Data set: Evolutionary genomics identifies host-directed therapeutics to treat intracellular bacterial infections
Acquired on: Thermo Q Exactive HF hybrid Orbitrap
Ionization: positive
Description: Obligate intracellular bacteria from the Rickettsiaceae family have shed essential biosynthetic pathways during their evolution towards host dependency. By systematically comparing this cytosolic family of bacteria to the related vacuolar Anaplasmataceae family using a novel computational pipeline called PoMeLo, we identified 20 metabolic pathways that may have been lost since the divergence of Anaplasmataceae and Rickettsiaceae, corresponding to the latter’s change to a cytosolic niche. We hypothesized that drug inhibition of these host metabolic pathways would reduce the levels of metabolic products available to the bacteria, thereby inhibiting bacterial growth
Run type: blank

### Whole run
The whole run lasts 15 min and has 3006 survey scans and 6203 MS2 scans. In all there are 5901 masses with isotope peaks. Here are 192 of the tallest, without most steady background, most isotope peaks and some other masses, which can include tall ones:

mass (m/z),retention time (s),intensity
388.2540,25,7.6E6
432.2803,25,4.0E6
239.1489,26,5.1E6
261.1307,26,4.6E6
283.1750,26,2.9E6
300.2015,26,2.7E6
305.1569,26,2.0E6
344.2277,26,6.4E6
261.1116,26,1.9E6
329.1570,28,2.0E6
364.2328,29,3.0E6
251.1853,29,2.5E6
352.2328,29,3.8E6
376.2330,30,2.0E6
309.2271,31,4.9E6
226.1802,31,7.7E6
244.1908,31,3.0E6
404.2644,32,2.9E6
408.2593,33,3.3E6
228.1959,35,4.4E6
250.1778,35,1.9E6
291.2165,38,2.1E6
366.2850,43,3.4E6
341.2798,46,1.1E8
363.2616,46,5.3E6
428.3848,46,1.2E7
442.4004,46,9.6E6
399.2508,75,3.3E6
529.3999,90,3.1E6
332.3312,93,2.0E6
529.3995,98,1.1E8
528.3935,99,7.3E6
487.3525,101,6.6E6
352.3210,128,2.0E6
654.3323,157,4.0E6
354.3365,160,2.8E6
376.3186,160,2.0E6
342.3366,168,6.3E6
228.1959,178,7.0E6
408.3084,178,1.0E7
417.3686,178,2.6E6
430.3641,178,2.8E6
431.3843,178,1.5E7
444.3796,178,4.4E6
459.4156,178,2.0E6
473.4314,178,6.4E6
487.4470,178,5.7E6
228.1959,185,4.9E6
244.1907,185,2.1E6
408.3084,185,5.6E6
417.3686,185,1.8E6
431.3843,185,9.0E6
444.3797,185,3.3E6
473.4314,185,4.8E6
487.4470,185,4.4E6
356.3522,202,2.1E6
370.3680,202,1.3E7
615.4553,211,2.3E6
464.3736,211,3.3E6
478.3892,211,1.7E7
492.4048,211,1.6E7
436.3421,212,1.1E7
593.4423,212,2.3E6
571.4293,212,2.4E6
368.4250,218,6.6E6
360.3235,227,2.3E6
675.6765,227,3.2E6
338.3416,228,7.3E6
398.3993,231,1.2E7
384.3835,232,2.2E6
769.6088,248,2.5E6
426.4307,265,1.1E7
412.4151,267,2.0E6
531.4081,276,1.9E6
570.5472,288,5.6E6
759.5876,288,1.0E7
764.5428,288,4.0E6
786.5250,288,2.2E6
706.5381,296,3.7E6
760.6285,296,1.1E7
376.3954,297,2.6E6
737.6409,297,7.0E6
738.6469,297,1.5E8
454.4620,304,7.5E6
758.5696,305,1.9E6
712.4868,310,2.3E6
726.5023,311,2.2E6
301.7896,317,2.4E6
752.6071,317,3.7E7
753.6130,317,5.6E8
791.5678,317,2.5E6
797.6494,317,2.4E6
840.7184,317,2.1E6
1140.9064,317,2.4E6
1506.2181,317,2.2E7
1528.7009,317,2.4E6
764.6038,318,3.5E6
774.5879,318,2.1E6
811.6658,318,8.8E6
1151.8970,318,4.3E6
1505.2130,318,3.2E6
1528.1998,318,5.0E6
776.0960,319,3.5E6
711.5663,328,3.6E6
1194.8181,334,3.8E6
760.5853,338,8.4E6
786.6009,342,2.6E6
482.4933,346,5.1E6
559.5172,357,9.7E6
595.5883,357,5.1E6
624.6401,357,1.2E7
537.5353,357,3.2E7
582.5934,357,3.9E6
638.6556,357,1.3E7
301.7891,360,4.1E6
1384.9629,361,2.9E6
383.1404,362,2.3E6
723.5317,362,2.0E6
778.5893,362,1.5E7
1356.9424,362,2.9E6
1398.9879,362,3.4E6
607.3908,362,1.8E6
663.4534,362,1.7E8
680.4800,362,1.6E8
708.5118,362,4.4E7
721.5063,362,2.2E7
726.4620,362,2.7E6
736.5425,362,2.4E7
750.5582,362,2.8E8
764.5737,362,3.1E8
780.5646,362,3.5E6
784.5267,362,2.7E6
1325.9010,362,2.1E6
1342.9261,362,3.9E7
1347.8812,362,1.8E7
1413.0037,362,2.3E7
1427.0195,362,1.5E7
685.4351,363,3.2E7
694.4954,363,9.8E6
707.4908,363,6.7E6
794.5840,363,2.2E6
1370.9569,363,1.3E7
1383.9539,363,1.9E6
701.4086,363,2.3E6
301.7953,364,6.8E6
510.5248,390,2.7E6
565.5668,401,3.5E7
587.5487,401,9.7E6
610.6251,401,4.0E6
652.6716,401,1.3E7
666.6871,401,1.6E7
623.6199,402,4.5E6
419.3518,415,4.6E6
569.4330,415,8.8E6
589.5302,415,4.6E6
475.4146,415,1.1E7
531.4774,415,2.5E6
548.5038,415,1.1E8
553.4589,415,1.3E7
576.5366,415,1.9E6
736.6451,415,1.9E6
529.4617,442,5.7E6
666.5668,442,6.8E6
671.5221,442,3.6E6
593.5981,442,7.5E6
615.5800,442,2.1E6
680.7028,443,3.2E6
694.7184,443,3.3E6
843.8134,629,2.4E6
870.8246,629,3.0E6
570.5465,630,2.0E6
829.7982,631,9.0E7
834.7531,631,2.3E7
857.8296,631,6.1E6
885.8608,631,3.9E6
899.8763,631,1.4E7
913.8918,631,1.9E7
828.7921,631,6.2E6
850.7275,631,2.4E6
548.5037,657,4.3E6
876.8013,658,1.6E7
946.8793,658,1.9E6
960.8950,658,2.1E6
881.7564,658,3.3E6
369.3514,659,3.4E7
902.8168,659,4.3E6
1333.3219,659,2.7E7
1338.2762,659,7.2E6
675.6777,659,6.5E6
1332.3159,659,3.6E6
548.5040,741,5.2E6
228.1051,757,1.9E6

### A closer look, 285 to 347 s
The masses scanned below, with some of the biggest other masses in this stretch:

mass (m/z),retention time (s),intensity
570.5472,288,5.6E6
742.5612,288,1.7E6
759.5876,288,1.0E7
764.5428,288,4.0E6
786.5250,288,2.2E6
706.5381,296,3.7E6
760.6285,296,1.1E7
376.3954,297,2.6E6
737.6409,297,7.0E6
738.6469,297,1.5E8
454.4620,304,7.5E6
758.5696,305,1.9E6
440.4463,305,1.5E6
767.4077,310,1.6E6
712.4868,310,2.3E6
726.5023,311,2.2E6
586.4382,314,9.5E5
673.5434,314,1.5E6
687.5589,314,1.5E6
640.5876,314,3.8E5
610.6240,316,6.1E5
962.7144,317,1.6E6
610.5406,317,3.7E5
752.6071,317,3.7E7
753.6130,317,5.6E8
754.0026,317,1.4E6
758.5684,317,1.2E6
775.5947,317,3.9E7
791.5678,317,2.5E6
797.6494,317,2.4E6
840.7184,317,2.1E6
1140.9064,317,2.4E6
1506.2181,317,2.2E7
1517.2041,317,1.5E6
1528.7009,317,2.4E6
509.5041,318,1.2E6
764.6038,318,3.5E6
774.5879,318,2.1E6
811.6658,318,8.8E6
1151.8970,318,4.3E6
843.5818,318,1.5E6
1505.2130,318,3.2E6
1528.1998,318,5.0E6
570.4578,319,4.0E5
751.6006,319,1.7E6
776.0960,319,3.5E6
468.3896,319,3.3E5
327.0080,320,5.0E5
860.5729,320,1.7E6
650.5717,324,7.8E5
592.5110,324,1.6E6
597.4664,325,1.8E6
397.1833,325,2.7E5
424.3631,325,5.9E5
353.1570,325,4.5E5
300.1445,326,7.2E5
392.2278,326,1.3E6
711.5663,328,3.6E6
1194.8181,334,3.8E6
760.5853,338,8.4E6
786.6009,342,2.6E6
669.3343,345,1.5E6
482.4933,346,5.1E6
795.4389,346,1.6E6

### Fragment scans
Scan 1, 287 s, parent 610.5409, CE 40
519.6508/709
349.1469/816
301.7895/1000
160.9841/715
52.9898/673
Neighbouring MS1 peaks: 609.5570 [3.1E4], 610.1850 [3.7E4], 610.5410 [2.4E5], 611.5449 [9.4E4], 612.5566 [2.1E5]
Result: Reads as inorganic or metal-containing ion. Confidence 0.65.

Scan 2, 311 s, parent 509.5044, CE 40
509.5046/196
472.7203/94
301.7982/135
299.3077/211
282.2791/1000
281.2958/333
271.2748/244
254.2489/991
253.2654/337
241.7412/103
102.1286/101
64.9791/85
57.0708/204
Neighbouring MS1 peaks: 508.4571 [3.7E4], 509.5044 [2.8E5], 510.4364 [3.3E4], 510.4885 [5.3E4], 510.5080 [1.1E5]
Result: Ion C32H65N2O2+, likely [M+H]+ of C32H64N2O2; structure open. Confidence 0.90.
Annotated peaks:
- 57.0708: C4H9+
- 102.1286: C6H16N+
- 253.2654: C16H33N2+
- 254.2489: C16H32NO+
- 299.3077: C18H39N2O+
- 509.5046: C32H65N2O2+ precursor
Possible structures for C32H64N2O2 [M+H]+ (probability):
- N-[2-(tetradecanoylamino)ethyl]hexadecanamide, CCCCCCCCCCCCCCCC(=O)NCCNC(=O)CCCCCCCCCCCCC (0.50)
- other (0.50)

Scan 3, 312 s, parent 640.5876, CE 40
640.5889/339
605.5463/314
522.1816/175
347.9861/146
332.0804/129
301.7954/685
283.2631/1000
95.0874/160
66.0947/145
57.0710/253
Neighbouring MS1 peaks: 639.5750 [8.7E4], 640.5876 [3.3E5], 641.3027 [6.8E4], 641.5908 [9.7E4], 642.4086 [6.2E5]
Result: Ion formula C39H78NO5+; adduct and structure open. A better scan would help confirm this.

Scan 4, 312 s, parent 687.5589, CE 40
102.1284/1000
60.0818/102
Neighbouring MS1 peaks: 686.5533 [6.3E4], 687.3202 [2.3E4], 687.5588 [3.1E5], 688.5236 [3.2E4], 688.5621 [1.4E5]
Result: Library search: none. Tentative formulas, best first: C42H76N2O3P+, score 0.08. Low-mass fragments fit 102.1284 C6H16N+.

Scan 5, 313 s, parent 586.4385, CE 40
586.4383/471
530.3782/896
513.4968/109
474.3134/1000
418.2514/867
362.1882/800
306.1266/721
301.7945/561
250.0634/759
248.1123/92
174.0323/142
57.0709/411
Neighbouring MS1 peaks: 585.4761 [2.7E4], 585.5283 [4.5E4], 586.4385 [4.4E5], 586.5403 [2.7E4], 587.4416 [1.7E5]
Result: Ion C36H61NO3P+, likely [M+H]+ of C36H60NO3P; structure open.

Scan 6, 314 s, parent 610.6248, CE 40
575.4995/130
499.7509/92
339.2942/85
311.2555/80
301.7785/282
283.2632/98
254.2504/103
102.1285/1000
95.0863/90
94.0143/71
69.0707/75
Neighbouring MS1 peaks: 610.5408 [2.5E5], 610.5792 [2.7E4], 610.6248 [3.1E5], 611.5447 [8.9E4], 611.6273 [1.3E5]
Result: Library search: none. Tentative formulas, best first: C38H80N3O2+, score 0.46. Low-mass fragments fit 102.1285 C6H16N+, 95.0863 C7H11+, 69.0707 C5H9+.

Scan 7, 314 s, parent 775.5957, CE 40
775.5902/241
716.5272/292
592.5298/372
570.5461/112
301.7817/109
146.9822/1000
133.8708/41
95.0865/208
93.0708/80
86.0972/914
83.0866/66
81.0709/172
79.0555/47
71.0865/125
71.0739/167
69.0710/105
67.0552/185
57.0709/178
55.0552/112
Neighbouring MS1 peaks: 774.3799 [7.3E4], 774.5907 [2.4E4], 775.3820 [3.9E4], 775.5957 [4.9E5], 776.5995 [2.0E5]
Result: Ion formula C42H84N2O8P+; adduct and structure open. This ion alone may not settle the call. Confidence 0.98.
Annotated peaks:
- 55.0552: C4H7+
- 57.0709: C4H9+
- 67.0552: C5H7+
- 69.0710: C5H9+
- 71.0865: C5H11+
- 79.0555: C6H7+
- 81.0709: C6H9+
- 83.0866: C6H11+
- 86.0972: C5H12N+
- 93.0708: C7H9+
- 95.0865: C7H11+
- 716.5272: C39H75NO8P+

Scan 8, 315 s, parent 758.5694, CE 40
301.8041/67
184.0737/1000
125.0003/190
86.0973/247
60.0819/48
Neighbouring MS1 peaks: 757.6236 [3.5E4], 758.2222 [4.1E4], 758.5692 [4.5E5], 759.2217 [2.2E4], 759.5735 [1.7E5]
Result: [M+H]+ of PC 34:2, C42H80NO8P (rule-based lipid annotation).
Annotated peaks:
- 60.0819: C3H10N+
- 86.0973: C5H12N+
- 125.0003: C2H6O4P+
- 184.0737: C5H15NO4P+

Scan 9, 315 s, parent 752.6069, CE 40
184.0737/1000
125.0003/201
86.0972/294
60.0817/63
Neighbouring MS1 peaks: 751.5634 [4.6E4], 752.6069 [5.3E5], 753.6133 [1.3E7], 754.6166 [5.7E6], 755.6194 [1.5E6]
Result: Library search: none. No confident formula. Low-mass fragments fit 86.0972 C5H12N+.

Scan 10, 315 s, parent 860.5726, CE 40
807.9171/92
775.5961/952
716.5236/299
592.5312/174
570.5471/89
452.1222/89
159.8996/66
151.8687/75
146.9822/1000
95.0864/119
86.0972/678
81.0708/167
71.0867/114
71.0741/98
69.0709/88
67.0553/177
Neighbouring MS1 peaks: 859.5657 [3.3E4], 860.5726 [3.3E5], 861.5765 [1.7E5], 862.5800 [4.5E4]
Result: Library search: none. No confident formula. Low-mass fragments fit 95.0864 C7H11+, 86.0972 C5H12N+, 81.0708 C6H9+. Often a marker: 86.0972 (leucine or isoleucine immonium); isomers are possible.

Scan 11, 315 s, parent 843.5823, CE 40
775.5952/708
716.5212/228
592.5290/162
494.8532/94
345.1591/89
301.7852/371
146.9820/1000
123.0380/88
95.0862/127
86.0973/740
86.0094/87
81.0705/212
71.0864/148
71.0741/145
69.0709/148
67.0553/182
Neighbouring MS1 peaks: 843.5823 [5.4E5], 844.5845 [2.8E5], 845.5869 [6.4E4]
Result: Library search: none. No confident formula. Low-mass fragments fit 95.0862 C7H11+, 86.0973 C5H12N+, 81.0705 C6H9+, 71.0864 C5H11+. Often a marker: 86.0973 (leucine or isoleucine immonium); isomers are possible.

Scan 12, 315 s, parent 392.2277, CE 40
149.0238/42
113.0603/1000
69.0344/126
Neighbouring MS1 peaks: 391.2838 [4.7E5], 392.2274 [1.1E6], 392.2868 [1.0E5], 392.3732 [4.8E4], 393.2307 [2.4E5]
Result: Tentatively C=C(C)C(=O)OCCOCCOCCOCCOCCOC(=O)C(=C)C (C18H30O8, [M+NH4]+). Confidence 0.68.
Annotated peaks:
- 69.0344: C4H5O+
- 113.0603: C6H9O2+
- 149.0238: C8H5O3+
Possible structures for C18H30O8 [M+NH4]+ (probability):
- C=C(C)C(=O)OCCOCCOCCOCCOCCOC(=O)C(=C)C (0.68)
- other (0.32)

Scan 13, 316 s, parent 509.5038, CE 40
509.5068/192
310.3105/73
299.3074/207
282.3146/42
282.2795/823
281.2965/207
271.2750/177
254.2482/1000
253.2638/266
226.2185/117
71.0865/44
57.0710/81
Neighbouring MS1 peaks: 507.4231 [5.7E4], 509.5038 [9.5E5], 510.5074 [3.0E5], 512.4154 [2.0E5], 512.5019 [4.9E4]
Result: Ion C32H65N2O2+, likely [M+H]+ of C32H64N2O2; structure open.

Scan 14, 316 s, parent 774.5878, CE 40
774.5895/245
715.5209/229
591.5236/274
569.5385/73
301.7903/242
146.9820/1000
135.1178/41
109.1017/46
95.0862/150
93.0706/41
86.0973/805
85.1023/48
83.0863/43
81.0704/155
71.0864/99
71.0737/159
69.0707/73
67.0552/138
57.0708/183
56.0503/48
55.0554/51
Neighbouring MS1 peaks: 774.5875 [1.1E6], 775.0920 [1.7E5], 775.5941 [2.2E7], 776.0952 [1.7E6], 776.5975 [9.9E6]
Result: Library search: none. No confident formula. Low-mass fragments fit 95.0862 C7H11+, 86.0973 C5H12N+, 81.0704 C6H9+, 71.0864 C5H11+, 69.0707 C5H9+. Often a marker: 86.0973 (leucine or isoleucine immonium); isomers are possible.

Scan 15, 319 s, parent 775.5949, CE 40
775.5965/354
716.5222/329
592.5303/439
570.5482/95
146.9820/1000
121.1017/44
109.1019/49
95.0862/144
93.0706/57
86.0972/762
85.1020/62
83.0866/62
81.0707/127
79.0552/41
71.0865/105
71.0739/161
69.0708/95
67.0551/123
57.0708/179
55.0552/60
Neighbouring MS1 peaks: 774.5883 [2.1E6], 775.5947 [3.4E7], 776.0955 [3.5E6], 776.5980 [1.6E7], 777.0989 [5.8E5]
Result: Comes out with scan 8, and together they fit one molecule, C42H80NO8P, as [M+H]+ there and [M+NH4]+ here. The ion is then C42H84N2O8P+.

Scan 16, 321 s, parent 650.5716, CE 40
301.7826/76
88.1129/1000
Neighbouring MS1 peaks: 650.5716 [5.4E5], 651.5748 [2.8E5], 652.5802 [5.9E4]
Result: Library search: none. Tentative formulas, best first: C40H76NO5+, score 0.86. Low-mass fragments fit 88.1129 C5H14N+.

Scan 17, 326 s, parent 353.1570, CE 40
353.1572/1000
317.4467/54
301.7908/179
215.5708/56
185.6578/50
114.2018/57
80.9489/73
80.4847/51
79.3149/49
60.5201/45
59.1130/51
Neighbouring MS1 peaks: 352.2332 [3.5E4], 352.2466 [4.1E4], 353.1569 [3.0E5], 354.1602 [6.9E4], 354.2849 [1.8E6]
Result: Ion formula C16H26NaO7+; adduct and structure open. This ion alone may not settle the call.

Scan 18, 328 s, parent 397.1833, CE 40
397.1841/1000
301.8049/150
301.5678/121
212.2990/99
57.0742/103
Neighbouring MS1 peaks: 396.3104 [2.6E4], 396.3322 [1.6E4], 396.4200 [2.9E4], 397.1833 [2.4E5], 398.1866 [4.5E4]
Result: Ion formula C18H30NaO8+; adduct and structure open. This ion alone may not settle the call.

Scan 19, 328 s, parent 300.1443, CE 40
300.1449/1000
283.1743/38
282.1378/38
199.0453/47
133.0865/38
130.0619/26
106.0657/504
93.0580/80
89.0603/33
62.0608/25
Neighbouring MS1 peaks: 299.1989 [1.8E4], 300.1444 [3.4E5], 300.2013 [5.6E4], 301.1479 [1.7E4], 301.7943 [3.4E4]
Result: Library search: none. Tentative formulas, best first: C14H22NO6+, score 0.75. Under C14H22NO6+: assigned product ions: 133.0865 C6H13O3+, 106.0657 C7H8N+, 89.0603 C4H9O2+, 62.0608 C2H8NO+.

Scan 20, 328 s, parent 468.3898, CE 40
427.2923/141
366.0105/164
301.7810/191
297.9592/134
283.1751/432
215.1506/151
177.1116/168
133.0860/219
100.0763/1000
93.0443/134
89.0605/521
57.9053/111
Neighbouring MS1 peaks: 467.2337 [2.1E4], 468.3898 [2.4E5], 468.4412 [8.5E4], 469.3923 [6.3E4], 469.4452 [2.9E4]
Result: Tentative composition C24H54NO7+. A better scan would help confirm this. Confidence 0.72.

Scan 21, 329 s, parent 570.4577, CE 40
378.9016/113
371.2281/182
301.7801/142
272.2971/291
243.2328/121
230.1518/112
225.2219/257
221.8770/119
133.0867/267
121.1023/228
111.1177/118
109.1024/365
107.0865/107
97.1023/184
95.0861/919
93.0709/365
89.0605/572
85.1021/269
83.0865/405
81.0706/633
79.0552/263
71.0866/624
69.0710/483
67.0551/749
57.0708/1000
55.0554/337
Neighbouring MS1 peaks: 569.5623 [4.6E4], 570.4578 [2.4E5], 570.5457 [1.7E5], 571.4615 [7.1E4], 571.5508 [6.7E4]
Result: Tentative composition C29H64NO9+. A better scan would help confirm this. Confidence 0.79.
Annotated peaks:
- 55.0554: C4H7+
- 57.0708: C4H9+
- 67.0551: C5H7+
- 69.0710: C5H9+
- 71.0866: C5H11+
- 79.0552: C6H7+
- 81.0706: C6H9+
- 83.0865: C6H11+
- 85.1021: C6H13+
- 89.0605: C4H9O2+
- 93.0709: C7H9+
- 95.0861: C7H11+
- 97.1023: C7H13+
- 107.0865: C8H11+
- 109.1024: C8H13+
- 111.1177: C8H15+
- 121.1023: C9H13+
- 133.0867: C6H13O3+
- 225.2219: C15H29O+
- 243.2328: C15H31O2+
- 272.2971: C17H38NO+

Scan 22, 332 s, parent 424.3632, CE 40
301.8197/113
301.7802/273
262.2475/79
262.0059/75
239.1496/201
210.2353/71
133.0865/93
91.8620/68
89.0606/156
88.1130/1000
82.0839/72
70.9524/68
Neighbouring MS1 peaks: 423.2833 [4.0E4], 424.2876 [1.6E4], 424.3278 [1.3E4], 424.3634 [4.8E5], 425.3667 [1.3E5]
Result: Tentative composition C22H50NO6+. Confidence 0.89.
Annotated peaks:
- 239.1496: C10H23O6+

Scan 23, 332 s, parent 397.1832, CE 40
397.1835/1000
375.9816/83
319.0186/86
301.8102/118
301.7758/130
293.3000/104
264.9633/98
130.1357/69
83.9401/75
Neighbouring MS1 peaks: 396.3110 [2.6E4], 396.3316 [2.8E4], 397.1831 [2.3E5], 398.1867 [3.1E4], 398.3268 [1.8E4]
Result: Ion formula C18H30NaO8+; adduct and structure open. This ion alone may not settle the call.

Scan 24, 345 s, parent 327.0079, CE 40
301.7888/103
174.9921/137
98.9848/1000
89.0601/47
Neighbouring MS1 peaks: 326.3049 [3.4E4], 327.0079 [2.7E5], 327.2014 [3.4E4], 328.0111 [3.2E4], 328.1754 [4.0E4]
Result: Tentative composition C9H19Cl3O4P+. A better scan would help confirm this. Confidence 0.78.
Possible structures for C9H18Cl3O4P [M+H]+ (probability):
- Tris(2-chloropropyl) phosphate, CC(Cl)COP(=O)(OCC(C)Cl)OCC(C)Cl (0.28)
- Tris(1-chloro-2-propyl)phosphate, CC(CCl)OP(=O)(OC(C)CCl)OC(C)CCl (0.12)
- bis(1-chloropropan-2-yl) 2-chloropropyl phosphate, CC(Cl)COP(=O)(OC(C)CCl)OC(C)CCl (0.04)
- 1-chloropropan-2-yl bis(2-chloropropyl) phosphate, CC(Cl)COP(=O)(OCC(C)Cl)OC(C)CCl (0.03)
- Tris(3-chloropropyl) phosphate, O=P(OCCCCl)(OCCCCl)OCCCCl (0.03)
- other (0.50)

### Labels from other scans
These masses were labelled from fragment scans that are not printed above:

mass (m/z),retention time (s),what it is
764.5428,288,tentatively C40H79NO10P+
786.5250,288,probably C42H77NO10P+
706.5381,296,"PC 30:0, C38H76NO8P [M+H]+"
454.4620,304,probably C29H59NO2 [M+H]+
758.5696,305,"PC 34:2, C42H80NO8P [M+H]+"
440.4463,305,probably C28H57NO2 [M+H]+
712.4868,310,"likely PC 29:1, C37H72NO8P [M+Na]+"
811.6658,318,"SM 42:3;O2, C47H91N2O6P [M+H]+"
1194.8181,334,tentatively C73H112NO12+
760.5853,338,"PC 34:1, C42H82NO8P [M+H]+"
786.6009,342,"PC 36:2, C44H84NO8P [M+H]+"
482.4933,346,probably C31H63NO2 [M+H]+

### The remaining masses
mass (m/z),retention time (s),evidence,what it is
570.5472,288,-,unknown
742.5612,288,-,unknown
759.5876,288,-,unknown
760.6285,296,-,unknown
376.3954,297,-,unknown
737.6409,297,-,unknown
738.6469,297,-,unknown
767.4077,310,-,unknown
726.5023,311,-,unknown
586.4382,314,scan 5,probably C36H60NO3P [M+H]+
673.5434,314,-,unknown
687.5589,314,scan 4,unknown
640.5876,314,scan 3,probably C39H78NO5+
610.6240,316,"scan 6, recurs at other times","unknown (perhaps background, or a peak's tail)"
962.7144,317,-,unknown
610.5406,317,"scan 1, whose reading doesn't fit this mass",unknown
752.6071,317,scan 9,unknown
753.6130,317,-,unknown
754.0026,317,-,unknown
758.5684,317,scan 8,"PC 34:2, C42H80NO8P [M+H]+"
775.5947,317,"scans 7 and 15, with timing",probably [M+NH4]+ of the molecule that gives 758.5684 (PC 34:2)
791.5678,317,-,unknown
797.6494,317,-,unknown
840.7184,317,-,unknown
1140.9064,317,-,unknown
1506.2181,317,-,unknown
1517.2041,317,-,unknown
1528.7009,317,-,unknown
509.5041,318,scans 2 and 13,probably C32H64N2O2 [M+H]+
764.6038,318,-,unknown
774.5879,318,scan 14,unknown
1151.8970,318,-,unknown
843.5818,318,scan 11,unknown
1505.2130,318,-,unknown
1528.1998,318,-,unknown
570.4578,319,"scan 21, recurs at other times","tentatively C29H64NO9+ (perhaps background, or a peak's tail)"
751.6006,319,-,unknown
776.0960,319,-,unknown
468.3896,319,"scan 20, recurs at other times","tentatively C24H54NO7+ (perhaps background, or a peak's tail)"
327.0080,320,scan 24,tentatively C9H19Cl3O4P+
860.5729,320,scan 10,unknown
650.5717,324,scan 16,unknown
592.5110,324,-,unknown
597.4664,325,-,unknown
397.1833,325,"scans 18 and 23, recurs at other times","probably C18H30NaO8+ (perhaps background, or a peak's tail)"
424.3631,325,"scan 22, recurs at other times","tentatively C22H50NO6+ (perhaps background, or a peak's tail)"
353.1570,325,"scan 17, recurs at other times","probably C16H26NaO7+ (perhaps background, or a peak's tail)"
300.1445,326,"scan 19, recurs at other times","unknown (perhaps background, or a peak's tail)"
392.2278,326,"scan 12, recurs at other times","tentatively C=C(C)C(=O)OCCOCCOCCOCCOCCOC(=O)C(=C)C, C18H30O8 [M+NH4]+, usually a lab contaminant (perhaps background, or a peak's tail)"
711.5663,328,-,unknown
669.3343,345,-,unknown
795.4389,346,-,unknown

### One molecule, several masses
- At 317 s, 2 masses probably come from one molecule, PC 34:2 (C42H80NO8P): 758.5684 [M+H]+ and 775.5947 [M+NH4]+.